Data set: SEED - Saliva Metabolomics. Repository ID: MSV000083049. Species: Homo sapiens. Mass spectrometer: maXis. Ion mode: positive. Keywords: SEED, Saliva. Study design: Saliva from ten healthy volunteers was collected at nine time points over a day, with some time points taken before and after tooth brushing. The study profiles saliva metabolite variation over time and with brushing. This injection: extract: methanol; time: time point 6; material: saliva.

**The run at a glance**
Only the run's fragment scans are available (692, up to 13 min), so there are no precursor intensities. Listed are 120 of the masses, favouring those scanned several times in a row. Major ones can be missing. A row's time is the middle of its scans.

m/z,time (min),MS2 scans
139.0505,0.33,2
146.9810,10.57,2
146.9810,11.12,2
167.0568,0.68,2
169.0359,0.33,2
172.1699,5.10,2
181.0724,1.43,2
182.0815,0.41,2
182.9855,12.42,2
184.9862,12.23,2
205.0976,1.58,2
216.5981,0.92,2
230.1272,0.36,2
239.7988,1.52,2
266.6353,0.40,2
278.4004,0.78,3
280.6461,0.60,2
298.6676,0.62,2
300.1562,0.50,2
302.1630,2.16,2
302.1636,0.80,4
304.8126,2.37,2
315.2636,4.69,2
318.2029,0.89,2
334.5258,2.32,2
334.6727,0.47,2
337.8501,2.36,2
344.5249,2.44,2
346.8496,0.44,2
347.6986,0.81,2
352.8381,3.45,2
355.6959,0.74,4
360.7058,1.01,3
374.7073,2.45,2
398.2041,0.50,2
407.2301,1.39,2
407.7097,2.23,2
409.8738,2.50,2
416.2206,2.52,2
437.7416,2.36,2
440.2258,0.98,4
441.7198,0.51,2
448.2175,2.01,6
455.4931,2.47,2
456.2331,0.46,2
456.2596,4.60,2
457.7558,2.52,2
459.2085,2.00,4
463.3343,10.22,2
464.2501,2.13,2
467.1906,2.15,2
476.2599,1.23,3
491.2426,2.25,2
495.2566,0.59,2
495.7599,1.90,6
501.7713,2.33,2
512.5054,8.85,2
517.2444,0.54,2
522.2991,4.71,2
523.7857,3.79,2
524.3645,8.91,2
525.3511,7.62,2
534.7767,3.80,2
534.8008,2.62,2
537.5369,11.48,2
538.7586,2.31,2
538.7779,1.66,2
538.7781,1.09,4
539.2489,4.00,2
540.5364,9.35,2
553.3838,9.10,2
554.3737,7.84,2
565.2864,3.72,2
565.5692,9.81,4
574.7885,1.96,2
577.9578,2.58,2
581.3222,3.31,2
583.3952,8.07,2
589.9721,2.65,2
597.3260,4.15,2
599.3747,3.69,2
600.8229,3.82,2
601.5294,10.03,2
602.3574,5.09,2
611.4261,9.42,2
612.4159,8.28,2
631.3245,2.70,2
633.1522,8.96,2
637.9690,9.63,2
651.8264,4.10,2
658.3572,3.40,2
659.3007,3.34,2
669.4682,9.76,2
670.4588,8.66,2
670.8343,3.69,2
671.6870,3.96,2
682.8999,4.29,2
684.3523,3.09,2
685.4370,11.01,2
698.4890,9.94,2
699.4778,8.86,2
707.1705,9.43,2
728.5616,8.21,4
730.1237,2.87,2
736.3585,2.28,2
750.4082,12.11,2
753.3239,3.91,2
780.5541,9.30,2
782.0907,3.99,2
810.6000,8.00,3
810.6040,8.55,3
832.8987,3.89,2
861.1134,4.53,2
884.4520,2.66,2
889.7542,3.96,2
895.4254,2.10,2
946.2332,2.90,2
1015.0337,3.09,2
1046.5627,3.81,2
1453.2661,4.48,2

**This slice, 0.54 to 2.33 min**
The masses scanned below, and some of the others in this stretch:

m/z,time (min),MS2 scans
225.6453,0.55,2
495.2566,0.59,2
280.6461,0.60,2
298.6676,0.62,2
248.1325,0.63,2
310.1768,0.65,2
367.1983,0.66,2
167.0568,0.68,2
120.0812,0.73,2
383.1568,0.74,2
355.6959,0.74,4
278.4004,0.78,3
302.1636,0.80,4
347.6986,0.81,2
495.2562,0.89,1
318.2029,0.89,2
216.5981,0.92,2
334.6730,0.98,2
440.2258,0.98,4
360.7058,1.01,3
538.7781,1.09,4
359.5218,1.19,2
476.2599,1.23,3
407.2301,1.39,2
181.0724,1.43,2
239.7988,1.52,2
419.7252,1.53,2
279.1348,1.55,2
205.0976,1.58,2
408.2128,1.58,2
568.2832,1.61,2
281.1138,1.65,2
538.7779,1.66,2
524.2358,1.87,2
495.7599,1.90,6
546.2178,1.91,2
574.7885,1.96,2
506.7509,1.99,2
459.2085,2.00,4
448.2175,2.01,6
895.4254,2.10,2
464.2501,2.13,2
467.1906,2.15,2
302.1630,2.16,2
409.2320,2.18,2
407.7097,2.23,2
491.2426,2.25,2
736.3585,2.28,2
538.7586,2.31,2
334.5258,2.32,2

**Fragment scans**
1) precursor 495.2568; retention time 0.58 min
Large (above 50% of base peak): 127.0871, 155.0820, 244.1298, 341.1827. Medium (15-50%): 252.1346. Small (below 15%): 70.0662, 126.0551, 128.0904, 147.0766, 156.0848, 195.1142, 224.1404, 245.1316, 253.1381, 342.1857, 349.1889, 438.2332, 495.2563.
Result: Peaks explained: 341.1827 C15H25N4O5+, 244.1298 C10H18N3O4+, 155.0820 C7H11N2O2+, 127.0871 C6H11N2O+. Likely formula C22H34N6O7 ([M+H]+, ion C22H35N6O7+).
Chance of each structure for C22H34N6O7 [M+H]+:
23% NCC(=O)N1CCCC1C(=O)N1CCCC1C(=O)N1CCCC1C(=O)NC(CCC(N)=O)C(=O)O (in silico)
77% something else

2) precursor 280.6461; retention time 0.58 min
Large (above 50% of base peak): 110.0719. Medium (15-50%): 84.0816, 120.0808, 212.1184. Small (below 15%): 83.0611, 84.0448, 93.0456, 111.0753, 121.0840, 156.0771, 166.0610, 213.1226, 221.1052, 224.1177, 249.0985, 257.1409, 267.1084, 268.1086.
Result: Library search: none. Formula: undetermined.

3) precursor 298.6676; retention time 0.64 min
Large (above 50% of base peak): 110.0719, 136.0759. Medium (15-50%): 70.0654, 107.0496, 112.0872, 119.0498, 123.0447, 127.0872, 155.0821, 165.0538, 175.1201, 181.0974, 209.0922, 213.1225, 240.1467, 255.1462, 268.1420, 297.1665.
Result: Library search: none. Formula: undetermined. Small ions: 70.0654 C4H8N+. Possible markers: 70.0654 (proline immonium).

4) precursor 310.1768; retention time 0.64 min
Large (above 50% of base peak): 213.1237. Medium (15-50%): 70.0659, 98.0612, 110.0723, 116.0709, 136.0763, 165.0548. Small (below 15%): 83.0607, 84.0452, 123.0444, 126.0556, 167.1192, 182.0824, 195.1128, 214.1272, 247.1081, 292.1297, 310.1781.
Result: Fragment formulas: 213.1237 C10H17N2O3+, 136.0763 C8H10NO+. [M+H]+ of C15H23N3O4; probably Pro-Pro-Pro, O=C(O)C1CCCN1C(=O)C1CCCN1C(=O)C1CCCN1 or a near isomer. Likely class: Polypeptides.

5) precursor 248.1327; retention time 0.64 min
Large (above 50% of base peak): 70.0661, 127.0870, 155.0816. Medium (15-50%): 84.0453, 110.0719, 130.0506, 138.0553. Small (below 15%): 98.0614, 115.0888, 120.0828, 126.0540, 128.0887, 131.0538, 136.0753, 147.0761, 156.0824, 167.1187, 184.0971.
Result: Likely formula C10H18N2O5 ([M+H]+, ion C10H19N2O5+). Likely class: Carboxylic acids and derivatives. The selected precursor is its M+1 isotope peak.

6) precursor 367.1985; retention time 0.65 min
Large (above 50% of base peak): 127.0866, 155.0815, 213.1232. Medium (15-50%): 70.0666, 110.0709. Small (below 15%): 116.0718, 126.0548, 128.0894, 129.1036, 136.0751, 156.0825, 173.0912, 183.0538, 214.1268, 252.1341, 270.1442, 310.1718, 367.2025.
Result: Peaks explained: 213.1232 C10H17N2O3+, 155.0815 C7H11N2O2+, 127.0866 C6H11N2O+, 110.0709 C5H8N3+. [M+H]+ of C17H26N4O5; a weak lead is NCC(=O)N1CCCC1C(=O)N1CCCC1C(=O)N1CCCC1C(=O)O or something close to it.

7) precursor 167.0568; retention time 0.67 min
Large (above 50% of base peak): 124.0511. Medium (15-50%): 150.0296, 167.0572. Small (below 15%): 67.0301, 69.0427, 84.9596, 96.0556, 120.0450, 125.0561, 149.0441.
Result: Assigned ions: 150.0296 C6H4N3O2+, 124.0511 C5H6N3O+, 96.0556 C4H6N3+. Likely formula C6H6N4O2 ([M+H]+, ion C6H7N4O2+).
Chance of each structure for C6H6N4O2 [M+H]+:
12% 7-methylxanthine, Cn1cnc2nc(O)nc(O)c21
5% Cn1c(O)nc(O)c2ncnc1-2 (in silico)
83% something else

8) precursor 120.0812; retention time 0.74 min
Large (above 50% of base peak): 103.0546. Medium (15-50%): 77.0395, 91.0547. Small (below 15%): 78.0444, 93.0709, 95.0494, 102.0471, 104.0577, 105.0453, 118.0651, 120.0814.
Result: Fragment formulas: 103.0546 C8H7+, 91.0547 C7H7+, 77.0395 C6H5+. Ion formula C8H10N+; adduct and structure open.

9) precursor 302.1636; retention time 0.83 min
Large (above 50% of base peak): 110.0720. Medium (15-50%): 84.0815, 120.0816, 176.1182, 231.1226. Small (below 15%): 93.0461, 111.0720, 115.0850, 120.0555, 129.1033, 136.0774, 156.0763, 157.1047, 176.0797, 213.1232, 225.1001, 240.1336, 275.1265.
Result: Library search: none. Ranked ion formulas (unconfirmed): C13H25N3O3P+, score 0.12. Small ions: 120.0816 C8H10N+, 120.0555 C6H6N3+, 110.0720 C5H8N3+, 84.0815 C5H10N+. Possible markers: 120.0816 (phenylalanine immonium), 110.0720 (histidine immonium), 84.0815 (lysine or pipecolate immonium).

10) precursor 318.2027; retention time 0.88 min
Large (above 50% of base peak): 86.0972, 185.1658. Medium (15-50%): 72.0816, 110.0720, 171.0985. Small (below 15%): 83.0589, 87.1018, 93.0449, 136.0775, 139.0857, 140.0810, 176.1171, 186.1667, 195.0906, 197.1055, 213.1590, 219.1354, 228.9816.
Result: Peaks explained: 185.1658 C10H21N2O+, 86.0972 C5H12N+. Likely formula C14H27N3O5 ([M+H]+, ion C14H28N3O5+).

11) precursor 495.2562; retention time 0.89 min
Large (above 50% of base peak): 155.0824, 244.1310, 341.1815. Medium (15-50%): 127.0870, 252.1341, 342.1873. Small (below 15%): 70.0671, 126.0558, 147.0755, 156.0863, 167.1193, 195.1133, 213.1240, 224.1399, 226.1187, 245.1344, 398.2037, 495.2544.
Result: Fragments: 226.1187 C10H16N3O3+, 155.0824 C7H11N2O2+, 127.0870 C6H11N2O+. Likely formula C22H34N6O7 ([M+H]+, ion C22H35N6O7+). Likely class: Polypeptides.
Chance of each structure for C22H34N6O7 [M+H]+:
23% NCC(=O)N1CCCC1C(=O)N1CCCC1C(=O)N1CCCC1C(=O)NC(CCC(N)=O)C(=O)O (in silico)
77% something else

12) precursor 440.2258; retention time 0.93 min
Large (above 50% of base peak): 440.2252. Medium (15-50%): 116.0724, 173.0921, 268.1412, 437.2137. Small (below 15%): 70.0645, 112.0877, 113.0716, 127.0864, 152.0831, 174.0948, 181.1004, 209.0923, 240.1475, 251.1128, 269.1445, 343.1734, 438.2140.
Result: Assigned product ions: 343.1734 C13H23N6O5+, 268.1412 C11H18N5O3+, 209.0923 C10H13N2O3+, 173.0921 C7H13N2O3+. Likely formula C18H29N7O6 ([M+H]+, ion C18H30N7O6+).
Chance of each structure for C18H29N7O6 [M+H]+:
21% N=C(N)NCCCC(NC(=O)C1CCC(=O)N1)C(=O)NCC(=O)N1CCCC1C(=O)O (in silico)
79% something else

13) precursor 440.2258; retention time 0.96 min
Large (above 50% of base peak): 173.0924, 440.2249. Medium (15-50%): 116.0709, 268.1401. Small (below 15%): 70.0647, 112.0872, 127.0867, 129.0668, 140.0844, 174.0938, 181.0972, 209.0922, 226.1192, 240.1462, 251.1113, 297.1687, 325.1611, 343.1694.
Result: Assigned product ions: 240.1462 C10H18N5O2+, 173.0924 C7H13N2O3+, 116.0709 C5H10NO2+. Likely formula C18H29N7O6 ([M+H]+, ion C18H30N7O6+). Likely class: Polypeptides.
Chance of each structure for C18H29N7O6 [M+H]+:
21% N=C(N)NCCCC(NC(=O)C1CCC(=O)N1)C(=O)NCC(=O)N1CCCC1C(=O)O (in silico)
79% something else

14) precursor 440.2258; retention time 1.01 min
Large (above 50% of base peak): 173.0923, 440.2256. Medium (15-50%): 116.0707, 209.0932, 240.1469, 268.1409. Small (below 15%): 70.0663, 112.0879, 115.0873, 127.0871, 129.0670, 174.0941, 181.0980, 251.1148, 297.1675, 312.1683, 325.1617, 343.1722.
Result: Likely formula C18H29N7O6 ([M+H]+, ion C18H30N7O6+).
Chance of each structure for C18H29N7O6 [M+H]+:
21% N=C(N)NCCCC(NC(=O)C1CCC(=O)N1)C(=O)NCC(=O)N1CCCC1C(=O)O (in silico)
79% something else

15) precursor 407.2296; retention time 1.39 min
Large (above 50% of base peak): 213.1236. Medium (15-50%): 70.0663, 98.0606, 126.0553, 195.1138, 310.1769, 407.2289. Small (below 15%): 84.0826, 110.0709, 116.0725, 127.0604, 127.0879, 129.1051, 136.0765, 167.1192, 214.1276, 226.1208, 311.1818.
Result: Assigned ions: 310.1769 C15H24N3O4+, 213.1236 C10H17N2O3+. Likely formula C20H30N4O5 ([M+H]+, ion C20H31N4O5+).
Chance of each structure for C20H30N4O5 [M+H]+:
22% O=C(O)C1CCCN1C(=O)C1CCCN1C(=O)C1CCCN1C(=O)C1CCCN1 (in silico)
4% O=C(OC(=O)C1CCCN1C(=O)C1CCCN1)C1CCCN1C(=O)C1CCCN1
74% something else

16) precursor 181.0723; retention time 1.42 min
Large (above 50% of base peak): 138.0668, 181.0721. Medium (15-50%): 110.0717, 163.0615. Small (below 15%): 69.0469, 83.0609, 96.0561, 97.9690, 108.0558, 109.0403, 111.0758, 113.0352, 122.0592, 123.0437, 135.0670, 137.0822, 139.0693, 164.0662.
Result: The precursor loses H2O (water) to 163.0615. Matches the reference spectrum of Theobromine. Formula C7H8N4O2, ion [M+H]+, structure Cn1cnc2c1c(=O)[nH]c(=O)n2C.

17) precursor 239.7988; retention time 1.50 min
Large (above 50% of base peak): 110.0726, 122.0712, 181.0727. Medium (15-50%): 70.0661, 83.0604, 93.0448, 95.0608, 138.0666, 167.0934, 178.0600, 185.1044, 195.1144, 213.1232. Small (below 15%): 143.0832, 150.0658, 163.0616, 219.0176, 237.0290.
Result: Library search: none. Formula: undetermined.

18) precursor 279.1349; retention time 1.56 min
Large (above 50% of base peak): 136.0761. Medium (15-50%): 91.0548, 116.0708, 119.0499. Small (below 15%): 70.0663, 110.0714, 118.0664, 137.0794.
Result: [M+H]+ of tyrosyl-proline (C14H18N2O4); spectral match. NC(Cc1ccc(O)cc1)C(=O)N1CCCC1C(=O)O

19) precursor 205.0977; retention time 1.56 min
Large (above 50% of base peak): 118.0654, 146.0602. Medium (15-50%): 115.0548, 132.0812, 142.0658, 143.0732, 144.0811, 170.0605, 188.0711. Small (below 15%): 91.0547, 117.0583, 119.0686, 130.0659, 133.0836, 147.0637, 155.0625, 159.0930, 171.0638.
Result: Assigned product ions: 146.0602 C9H8NO+, 118.0654 C8H8N+. Tryptophan, C11H12N2O2, [M+H]+, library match (level 2). SMILES NC(Cc1c[nH]c2ccccc12)C(=O)O

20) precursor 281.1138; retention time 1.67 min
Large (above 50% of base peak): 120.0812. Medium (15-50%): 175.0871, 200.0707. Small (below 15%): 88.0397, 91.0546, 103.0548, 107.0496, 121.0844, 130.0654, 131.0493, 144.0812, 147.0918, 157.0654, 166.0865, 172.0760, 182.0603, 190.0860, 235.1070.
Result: Fragment formulas: 200.0707 C12H10NO2+, 175.0871 C10H11N2O+, 120.0812 C8H10N+. C13H16N2O5, seen as [M+H]+. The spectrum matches Asp-Phe, NC(CC(=O)O)C(=O)NC(Cc1ccccc1)C(=O)O (MSI level 2).

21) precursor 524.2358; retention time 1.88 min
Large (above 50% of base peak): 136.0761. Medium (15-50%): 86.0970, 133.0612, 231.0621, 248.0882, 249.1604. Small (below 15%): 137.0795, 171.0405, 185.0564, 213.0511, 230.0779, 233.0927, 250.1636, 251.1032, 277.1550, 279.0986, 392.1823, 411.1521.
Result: Assigned ions: 249.1604 C14H21N2O2+, 248.0882 C8H14N3O6+, 136.0761 C8H10NO+. Likely formula C23H33N5O9 ([M+H]+, ion C23H34N5O9+).

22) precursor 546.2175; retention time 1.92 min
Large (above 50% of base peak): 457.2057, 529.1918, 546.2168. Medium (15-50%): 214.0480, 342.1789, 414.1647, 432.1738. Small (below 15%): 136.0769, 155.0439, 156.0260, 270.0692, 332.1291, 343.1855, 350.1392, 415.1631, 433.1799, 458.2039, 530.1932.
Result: Appears at about the same time as scan 21, and together they fit one molecule, C23H33N5O9, as [M+H]+ there and [M+Na]+ here. That would make the ion C23H33N5NaO9+.
Chance of each structure for C23H33N5O9 [M+Na]+:
9% CC(C)CC(N)C(=O)NC(Cc1ccc(O)cc1)C(=O)NC(CC(=O)O)C(=O)NC(CC(N)=O)C(=O)O (in silico)
7% CCC(C)C(N)C(=O)NC(Cc1ccc(O)cc1)C(=O)NC(CC(=O)O)C(=O)NC(CC(N)=O)C(=O)O (in silico)
84% something else

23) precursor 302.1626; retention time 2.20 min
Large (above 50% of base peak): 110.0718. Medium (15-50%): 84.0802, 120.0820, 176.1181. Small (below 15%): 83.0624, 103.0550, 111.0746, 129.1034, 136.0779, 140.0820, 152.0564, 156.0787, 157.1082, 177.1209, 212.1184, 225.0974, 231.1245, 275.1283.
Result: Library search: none. Formula: undetermined. Small ions: 140.0820 C6H10N3O+, 110.0718 C5H8N3+, 103.0550 C8H7+. Possible markers: 110.0718 (histidine immonium).

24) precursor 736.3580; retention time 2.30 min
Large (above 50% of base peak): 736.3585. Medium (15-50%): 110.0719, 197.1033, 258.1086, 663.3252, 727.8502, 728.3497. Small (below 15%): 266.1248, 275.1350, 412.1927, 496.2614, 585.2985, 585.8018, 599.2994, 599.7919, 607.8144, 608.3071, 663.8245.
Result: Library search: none. Formula: undetermined. Small ions: 110.0719 C5H8N3+. Possible markers: 110.0719 (histidine immonium).

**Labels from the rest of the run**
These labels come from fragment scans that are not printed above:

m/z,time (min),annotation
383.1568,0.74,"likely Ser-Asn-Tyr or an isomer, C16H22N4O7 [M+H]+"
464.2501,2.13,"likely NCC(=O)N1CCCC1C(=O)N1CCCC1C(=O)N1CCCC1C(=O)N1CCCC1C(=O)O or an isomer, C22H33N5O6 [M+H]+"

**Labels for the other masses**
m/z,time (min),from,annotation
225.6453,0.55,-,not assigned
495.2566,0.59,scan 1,probably C22H34N6O7 [M+H]+
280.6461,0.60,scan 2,not assigned
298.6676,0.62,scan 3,not assigned
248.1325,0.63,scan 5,perhaps an isotope peak of C10H19N2O5+
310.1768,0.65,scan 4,"likely Pro-Pro-Pro or an isomer, C15H23N3O4 [M+H]+"
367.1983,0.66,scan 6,"tentatively NCC(=O)N1CCCC1C(=O)N1CCCC1C(=O)N1CCCC1C(=O)O or an isomer, C17H26N4O5 [M+H]+"
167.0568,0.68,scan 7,probably C6H6N4O2 [M+H]+
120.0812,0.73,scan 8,C8H10N+
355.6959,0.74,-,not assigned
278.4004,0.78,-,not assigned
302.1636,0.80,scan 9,not assigned
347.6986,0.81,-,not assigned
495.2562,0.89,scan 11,probably C22H34N6O7 [M+H]+
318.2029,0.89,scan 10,probably C14H27N3O5 [M+H]+
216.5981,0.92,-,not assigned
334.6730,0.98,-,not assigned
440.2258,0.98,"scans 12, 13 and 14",probably C18H29N7O6 [M+H]+
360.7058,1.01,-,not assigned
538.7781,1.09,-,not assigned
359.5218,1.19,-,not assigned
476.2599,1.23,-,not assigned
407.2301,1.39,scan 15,probably C20H30N4O5 [M+H]+
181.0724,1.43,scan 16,"putatively Theobromine, C7H8N4O2 [M+H]+"
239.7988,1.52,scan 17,not assigned
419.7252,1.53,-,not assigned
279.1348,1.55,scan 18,"putatively tyrosyl-proline, C14H18N2O4 [M+H]+"
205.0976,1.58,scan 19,"putatively Tryptophan, C11H12N2O2 [M+H]+"
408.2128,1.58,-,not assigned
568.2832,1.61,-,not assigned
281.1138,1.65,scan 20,"putatively Asp-Phe, C13H16N2O5 [M+H]+"
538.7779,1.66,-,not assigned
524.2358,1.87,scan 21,probably C23H33N5O9 [M+H]+
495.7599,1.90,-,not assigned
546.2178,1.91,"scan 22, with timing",probably [M+Na]+ of the molecule that gives 524.2358 (C23H33N5O9)
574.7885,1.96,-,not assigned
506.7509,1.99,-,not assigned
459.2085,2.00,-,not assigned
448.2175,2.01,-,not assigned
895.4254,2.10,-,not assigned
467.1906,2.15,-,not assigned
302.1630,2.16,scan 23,not assigned
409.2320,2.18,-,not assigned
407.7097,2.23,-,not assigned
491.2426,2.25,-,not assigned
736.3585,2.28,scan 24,not assigned
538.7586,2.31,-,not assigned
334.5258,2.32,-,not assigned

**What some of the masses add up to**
- At 1.87 min, 2 masses probably come from one molecule, C23H33N5O9: 524.2358 [M+H]+ and 546.2178 [M+Na]+.